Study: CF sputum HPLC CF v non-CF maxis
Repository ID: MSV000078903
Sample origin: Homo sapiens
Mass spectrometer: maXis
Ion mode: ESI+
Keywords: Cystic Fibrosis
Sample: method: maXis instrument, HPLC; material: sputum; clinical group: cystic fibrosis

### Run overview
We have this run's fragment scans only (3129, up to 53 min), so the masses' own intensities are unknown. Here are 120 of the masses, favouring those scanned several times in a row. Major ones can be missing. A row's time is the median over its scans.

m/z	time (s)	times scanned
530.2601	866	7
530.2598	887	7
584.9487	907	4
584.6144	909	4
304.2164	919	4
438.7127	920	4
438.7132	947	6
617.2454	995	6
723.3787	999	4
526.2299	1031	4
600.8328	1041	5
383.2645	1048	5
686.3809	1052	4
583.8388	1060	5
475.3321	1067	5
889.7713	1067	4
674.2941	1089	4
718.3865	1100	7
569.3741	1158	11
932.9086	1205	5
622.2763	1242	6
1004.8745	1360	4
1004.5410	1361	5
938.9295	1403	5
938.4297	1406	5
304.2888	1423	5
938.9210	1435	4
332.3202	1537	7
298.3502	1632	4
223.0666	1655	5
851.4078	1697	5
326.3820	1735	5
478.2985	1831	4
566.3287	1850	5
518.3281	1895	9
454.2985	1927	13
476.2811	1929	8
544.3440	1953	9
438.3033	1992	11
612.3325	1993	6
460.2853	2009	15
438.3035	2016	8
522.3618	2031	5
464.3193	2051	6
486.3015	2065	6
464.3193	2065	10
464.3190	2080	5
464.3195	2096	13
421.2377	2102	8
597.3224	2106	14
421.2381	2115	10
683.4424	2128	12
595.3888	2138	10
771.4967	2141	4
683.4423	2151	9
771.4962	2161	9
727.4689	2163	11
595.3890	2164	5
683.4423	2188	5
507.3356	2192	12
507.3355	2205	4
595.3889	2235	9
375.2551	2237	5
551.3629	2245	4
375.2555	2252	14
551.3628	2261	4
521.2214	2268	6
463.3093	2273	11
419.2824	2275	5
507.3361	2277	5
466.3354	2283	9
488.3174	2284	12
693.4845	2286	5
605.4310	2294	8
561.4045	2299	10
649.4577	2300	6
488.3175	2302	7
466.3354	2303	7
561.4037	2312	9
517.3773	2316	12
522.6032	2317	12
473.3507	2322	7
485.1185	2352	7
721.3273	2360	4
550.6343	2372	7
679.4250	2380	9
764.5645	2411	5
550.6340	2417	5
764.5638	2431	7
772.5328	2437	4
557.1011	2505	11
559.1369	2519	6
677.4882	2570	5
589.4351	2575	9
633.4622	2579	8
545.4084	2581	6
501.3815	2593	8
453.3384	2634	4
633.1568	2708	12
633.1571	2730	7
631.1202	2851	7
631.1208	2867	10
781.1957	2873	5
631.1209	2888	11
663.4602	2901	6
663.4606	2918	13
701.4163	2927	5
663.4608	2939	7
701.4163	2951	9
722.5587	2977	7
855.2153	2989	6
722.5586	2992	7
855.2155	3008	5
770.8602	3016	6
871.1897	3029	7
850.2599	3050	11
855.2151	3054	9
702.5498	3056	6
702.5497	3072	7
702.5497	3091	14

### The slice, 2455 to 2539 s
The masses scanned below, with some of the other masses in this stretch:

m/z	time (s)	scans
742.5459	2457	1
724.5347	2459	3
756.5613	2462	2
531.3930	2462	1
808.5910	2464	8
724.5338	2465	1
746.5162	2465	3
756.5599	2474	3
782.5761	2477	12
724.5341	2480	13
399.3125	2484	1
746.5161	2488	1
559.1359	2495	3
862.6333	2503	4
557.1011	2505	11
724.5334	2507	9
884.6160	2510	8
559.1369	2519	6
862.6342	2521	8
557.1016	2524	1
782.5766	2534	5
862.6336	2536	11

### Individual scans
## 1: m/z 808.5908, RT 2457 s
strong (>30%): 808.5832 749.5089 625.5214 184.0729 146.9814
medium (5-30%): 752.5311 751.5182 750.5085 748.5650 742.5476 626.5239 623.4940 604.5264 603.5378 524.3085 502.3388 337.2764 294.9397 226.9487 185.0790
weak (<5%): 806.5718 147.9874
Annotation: Losses from the precursor: C3H9N to 749.5089. Probably PC 38:5, C46H82NO8P, as [M+H]+. A better scan would help confirm this.

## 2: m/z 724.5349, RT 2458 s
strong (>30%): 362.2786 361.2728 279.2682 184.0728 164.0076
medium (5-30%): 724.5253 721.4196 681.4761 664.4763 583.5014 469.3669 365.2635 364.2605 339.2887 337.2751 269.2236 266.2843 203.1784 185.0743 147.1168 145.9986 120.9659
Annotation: Assigned product ions: 361.2728 C23H37O3+, 339.2887 C21H39O3+, 279.2682 C19H35O+, 184.0728 C5H15NO4P+. The ion is C41H75NO7P+. Class: Glycerophospholipids.

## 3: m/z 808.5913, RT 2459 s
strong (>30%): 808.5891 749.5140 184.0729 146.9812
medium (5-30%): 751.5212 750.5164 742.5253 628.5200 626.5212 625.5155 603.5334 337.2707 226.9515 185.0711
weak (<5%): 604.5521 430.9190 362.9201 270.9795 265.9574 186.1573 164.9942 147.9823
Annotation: Losses from the precursor: C3H9N to 749.5140. Probably PC 38:5, C46H82NO8P, as [M+H]+. A better scan would help confirm this.

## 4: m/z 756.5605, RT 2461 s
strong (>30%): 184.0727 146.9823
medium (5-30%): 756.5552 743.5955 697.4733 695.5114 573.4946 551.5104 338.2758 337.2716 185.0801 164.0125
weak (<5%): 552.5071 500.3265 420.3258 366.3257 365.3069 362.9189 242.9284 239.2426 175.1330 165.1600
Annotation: Tentatively the lipid PC 34:3 (C42H78NO8P, [M+H]+). A better scan would help confirm this.

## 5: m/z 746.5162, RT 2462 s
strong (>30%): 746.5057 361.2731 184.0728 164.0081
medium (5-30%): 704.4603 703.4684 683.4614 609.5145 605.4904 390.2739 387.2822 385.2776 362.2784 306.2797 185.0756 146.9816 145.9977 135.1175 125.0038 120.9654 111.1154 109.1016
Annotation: Ion formula probably C41H74NNaO7P+. Another ion of the same compound would help confirm this.

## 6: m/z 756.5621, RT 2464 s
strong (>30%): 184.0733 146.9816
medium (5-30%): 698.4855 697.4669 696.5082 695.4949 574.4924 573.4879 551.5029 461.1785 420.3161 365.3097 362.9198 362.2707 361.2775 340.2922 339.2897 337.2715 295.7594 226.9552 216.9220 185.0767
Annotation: Tentatively the lipid PC 34:3 (C42H78NO8P, [M+H]+). A better scan would help confirm this.

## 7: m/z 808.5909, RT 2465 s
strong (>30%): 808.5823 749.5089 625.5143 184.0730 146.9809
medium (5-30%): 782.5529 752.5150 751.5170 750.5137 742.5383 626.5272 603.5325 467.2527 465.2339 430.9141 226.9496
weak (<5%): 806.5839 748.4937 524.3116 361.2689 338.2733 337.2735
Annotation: Losses from the precursor: C3H9N to 749.5089. Assigned ions: 752.5150 C42H75NO8P+, 751.5170 C43H76O8P+, 749.5089 C43H74O8P+, 742.5383 C41H77NO8P+, 603.5325 C39H71O4+, 467.2527 C25H40O6P+. Tentatively the lipid PC 38:5 (C46H82NO8P, [M+H]+).

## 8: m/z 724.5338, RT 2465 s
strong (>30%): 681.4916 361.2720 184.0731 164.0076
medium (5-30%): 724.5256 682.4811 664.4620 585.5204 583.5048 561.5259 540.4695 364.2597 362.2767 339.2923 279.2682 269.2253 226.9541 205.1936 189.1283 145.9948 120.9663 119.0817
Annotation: Losses from the precursor: C3H6 to 682.4811. Fragment formulas: 682.4811 C38H69NO7P+, 664.4620 C38H67NO6P+, 561.5259 C37H69O3+, 361.2720 C23H37O3+, 279.2682 C19H35O+, 269.2253 C20H29+. C41H75NO7P+; most likely C41H74NO7P as [M+H]+. No structure assigned. Class: Glycerophospholipids.

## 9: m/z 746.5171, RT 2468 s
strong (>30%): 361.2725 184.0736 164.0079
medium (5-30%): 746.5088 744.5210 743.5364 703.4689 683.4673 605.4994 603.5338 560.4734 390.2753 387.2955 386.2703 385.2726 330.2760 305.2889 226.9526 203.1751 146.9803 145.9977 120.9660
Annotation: Ion formula probably C41H74NNaO7P+. Class: Glycerophospholipids. Another ion of the same compound would help confirm this.

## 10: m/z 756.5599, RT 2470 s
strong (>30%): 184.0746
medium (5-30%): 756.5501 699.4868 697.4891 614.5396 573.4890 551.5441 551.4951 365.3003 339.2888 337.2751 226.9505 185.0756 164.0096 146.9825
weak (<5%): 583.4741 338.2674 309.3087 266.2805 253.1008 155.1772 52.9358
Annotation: Fragments: 573.4890 C37H65O4+, 551.5441 C36H71O3+, 164.0096 C4H7NO4P+, 146.9825 C4H4O4P+. Ion formula probably C42H79NO8P+.

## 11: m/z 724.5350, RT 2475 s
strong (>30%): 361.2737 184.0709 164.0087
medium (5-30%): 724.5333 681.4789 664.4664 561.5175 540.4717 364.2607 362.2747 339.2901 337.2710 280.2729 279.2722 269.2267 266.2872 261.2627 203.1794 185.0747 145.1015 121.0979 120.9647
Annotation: Fragments: 361.2737 C23H37O3+, 184.0709 C5H15NO4P+. C41H75NO7P+; most likely C41H74NO7P as [M+H]+. No structure assigned. Class: Glycerophospholipids.

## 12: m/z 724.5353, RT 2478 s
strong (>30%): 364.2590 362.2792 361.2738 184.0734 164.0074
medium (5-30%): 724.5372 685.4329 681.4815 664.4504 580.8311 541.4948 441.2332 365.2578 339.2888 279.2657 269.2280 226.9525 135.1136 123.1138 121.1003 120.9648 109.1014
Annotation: Peaks explained: 361.2738 C23H37O3+, 279.2657 C19H35O+. C41H75NO7P+; most likely C41H74NO7P as [M+H]+. No structure assigned. Class: Glycerophospholipids.

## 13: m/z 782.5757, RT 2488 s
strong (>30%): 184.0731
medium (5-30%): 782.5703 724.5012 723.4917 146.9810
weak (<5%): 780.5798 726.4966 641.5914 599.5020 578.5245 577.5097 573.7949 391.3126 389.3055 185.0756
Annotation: The ion is C42H82NNaO8P+. Class: Glycerophospholipids.

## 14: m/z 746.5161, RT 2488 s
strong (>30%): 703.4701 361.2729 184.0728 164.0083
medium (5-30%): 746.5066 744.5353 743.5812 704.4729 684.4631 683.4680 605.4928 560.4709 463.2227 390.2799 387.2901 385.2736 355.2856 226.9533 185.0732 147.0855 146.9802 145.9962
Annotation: The ion is C41H74NNaO7P+. Class: Glycerophospholipids. Another ion of the same compound would help confirm this.

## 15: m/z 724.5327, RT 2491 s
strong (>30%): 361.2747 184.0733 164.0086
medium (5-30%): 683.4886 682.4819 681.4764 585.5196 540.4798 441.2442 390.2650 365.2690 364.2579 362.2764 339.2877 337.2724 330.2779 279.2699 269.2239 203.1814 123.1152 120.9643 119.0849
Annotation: Fragment formulas: 681.4764 C39H70O7P+, 361.2747 C23H37O3+, 164.0086 C4H7NO4P+. The ion is C41H75NO7P+.

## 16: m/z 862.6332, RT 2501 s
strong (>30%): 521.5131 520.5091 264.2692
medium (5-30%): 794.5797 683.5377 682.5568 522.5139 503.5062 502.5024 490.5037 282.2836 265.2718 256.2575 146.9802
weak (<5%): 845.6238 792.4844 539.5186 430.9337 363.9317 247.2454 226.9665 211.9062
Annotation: Fragment formulas: 520.5091 C34H66NO2+, 264.2692 C18H34N+. C46H88NO13+; most likely C46H87NO13 as [M+H]+. No structure assigned. Class: Sphingolipids.

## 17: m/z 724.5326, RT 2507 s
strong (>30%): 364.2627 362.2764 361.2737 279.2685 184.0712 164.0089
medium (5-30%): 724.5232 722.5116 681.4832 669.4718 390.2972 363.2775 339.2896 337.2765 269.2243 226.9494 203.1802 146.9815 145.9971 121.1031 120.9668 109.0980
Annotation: Assigned product ions: 681.4832 C39H70O7P+, 361.2737 C23H37O3+, 339.2896 C21H39O3+, 279.2685 C19H35O+, 184.0712 C5H15NO4P+, 164.0089 C4H7NO4P+. The ion is C41H75NO7P+. Class: Glycerophospholipids.

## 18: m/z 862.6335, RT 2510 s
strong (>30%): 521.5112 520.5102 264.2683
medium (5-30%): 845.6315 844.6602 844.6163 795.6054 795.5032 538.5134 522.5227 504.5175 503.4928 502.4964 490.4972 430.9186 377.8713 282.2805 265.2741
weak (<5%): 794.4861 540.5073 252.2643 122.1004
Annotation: Fragments: 520.5102 C34H66NO2+, 502.4964 C34H64NO+, 264.2683 C18H34N+. C46H88NO13+; most likely C46H87NO13 as [M+H]+. No structure assigned. Class: Sphingolipids.

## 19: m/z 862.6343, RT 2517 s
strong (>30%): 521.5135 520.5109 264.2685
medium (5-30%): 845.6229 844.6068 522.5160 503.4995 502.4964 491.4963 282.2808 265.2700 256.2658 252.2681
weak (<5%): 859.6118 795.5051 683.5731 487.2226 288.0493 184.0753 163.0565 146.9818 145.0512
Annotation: Fragment formulas: 844.6068 C46H86NO12+, 520.5109 C34H66NO2+, 502.4964 C34H64NO+, 282.2808 C18H36NO+, 264.2685 C18H34N+, 252.2681 C17H34N+. C46H88NO13+; most likely C46H87NO13 as [M+H]+. No structure assigned. Class: Sphingolipids.

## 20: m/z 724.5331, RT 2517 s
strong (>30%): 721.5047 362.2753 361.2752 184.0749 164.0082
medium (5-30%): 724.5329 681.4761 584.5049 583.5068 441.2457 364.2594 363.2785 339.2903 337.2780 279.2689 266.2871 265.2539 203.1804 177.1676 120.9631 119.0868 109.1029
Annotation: The ion is C41H75NO7P+.

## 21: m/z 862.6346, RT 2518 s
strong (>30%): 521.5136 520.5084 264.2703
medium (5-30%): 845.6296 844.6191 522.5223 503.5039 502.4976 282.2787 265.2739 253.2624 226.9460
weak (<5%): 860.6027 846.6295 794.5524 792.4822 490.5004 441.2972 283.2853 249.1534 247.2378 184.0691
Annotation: Fragment formulas: 520.5084 C34H66NO2+, 502.4976 C34H64NO+, 264.2703 C18H34N+. C46H88NO13+; most likely C46H87NO13 as [M+H]+. No structure assigned. Class: Sphingolipids.

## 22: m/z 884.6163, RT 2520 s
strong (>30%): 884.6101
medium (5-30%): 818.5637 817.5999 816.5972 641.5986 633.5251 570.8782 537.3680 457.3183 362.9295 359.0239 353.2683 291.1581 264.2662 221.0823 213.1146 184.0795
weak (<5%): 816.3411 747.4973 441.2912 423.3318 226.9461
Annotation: Probably Hex2Cer 34:1;O2, C46H87NO13, as [M+Na]+. Another ion of the same compound would help confirm this.

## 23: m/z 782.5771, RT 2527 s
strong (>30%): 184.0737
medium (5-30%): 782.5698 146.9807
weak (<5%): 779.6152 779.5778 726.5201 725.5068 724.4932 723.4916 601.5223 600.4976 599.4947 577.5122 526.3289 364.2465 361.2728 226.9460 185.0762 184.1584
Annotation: The ion is C42H82NNaO8P+. Class: Glycerophospholipids.

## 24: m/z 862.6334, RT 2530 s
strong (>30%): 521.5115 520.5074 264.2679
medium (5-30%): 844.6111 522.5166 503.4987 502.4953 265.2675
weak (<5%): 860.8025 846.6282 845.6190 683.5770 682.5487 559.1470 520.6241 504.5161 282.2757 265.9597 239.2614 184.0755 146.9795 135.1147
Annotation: C46H88NO13+; most likely C46H87NO13 as [M+H]+. No structure assigned. Class: Sphingolipids.

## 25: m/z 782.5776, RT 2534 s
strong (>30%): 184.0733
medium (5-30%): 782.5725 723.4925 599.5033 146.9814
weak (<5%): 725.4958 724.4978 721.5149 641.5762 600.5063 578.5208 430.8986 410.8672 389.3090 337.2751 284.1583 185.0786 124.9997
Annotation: Assigned ions: 723.4925 C39H73NaO8P+, 146.9814 C2H5NaO4P+. The ion is C42H82NNaO8P+.

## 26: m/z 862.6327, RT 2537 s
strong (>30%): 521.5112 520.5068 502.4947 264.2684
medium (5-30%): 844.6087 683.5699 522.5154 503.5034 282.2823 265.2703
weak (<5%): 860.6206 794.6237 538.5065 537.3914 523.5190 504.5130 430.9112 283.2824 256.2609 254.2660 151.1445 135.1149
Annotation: Assigned product ions: 520.5068 C34H66NO2+, 264.2684 C18H34N+. C46H88NO13+; most likely C46H87NO13 as [M+H]+. No structure assigned. Class: Sphingolipids.

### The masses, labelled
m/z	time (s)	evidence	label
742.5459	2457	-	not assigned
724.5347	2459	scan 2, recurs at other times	C41H75NO7P+ (perhaps background, or a peak's tail)
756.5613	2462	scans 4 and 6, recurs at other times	tentatively PC 34:3, C42H78NO8P [M+H]+ (perhaps background, or a peak's tail)
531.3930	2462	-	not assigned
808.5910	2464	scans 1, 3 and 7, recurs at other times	likely PC 38:5, C46H82NO8P [M+H]+ (perhaps background, or a peak's tail)
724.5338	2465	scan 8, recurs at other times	probably C41H74NO7P [M+H]+ (perhaps background, or a peak's tail)
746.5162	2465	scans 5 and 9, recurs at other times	tentatively C41H74NNaO7P+ (perhaps background, or a peak's tail)
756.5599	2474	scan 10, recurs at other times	tentatively C42H79NO8P+ (perhaps background, or a peak's tail)
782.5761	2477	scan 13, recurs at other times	C42H82NNaO8P+ (perhaps background, or a peak's tail)
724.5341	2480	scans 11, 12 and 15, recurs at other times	probably C41H74NO7P [M+H]+ (perhaps background, or a peak's tail)
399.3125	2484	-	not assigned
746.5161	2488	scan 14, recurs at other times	probably C41H74NNaO7P+ (perhaps background, or a peak's tail)
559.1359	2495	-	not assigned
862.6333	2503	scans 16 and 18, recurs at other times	probably C46H87NO13 [M+H]+ (perhaps background, or a peak's tail)
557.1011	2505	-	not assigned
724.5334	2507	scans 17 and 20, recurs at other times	C41H75NO7P+ (perhaps background, or a peak's tail)
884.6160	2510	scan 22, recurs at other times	likely Hex2Cer 34:1;O2, C46H87NO13 [M+Na]+ (perhaps background, or a peak's tail)
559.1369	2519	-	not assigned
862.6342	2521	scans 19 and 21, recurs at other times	probably C46H87NO13 [M+H]+ (perhaps background, or a peak's tail)
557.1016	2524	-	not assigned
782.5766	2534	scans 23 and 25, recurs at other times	C42H82NNaO8P+ (perhaps background, or a peak's tail)
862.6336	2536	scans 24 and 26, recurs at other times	probably C46H87NO13 [M+H]+ (perhaps background, or a peak's tail)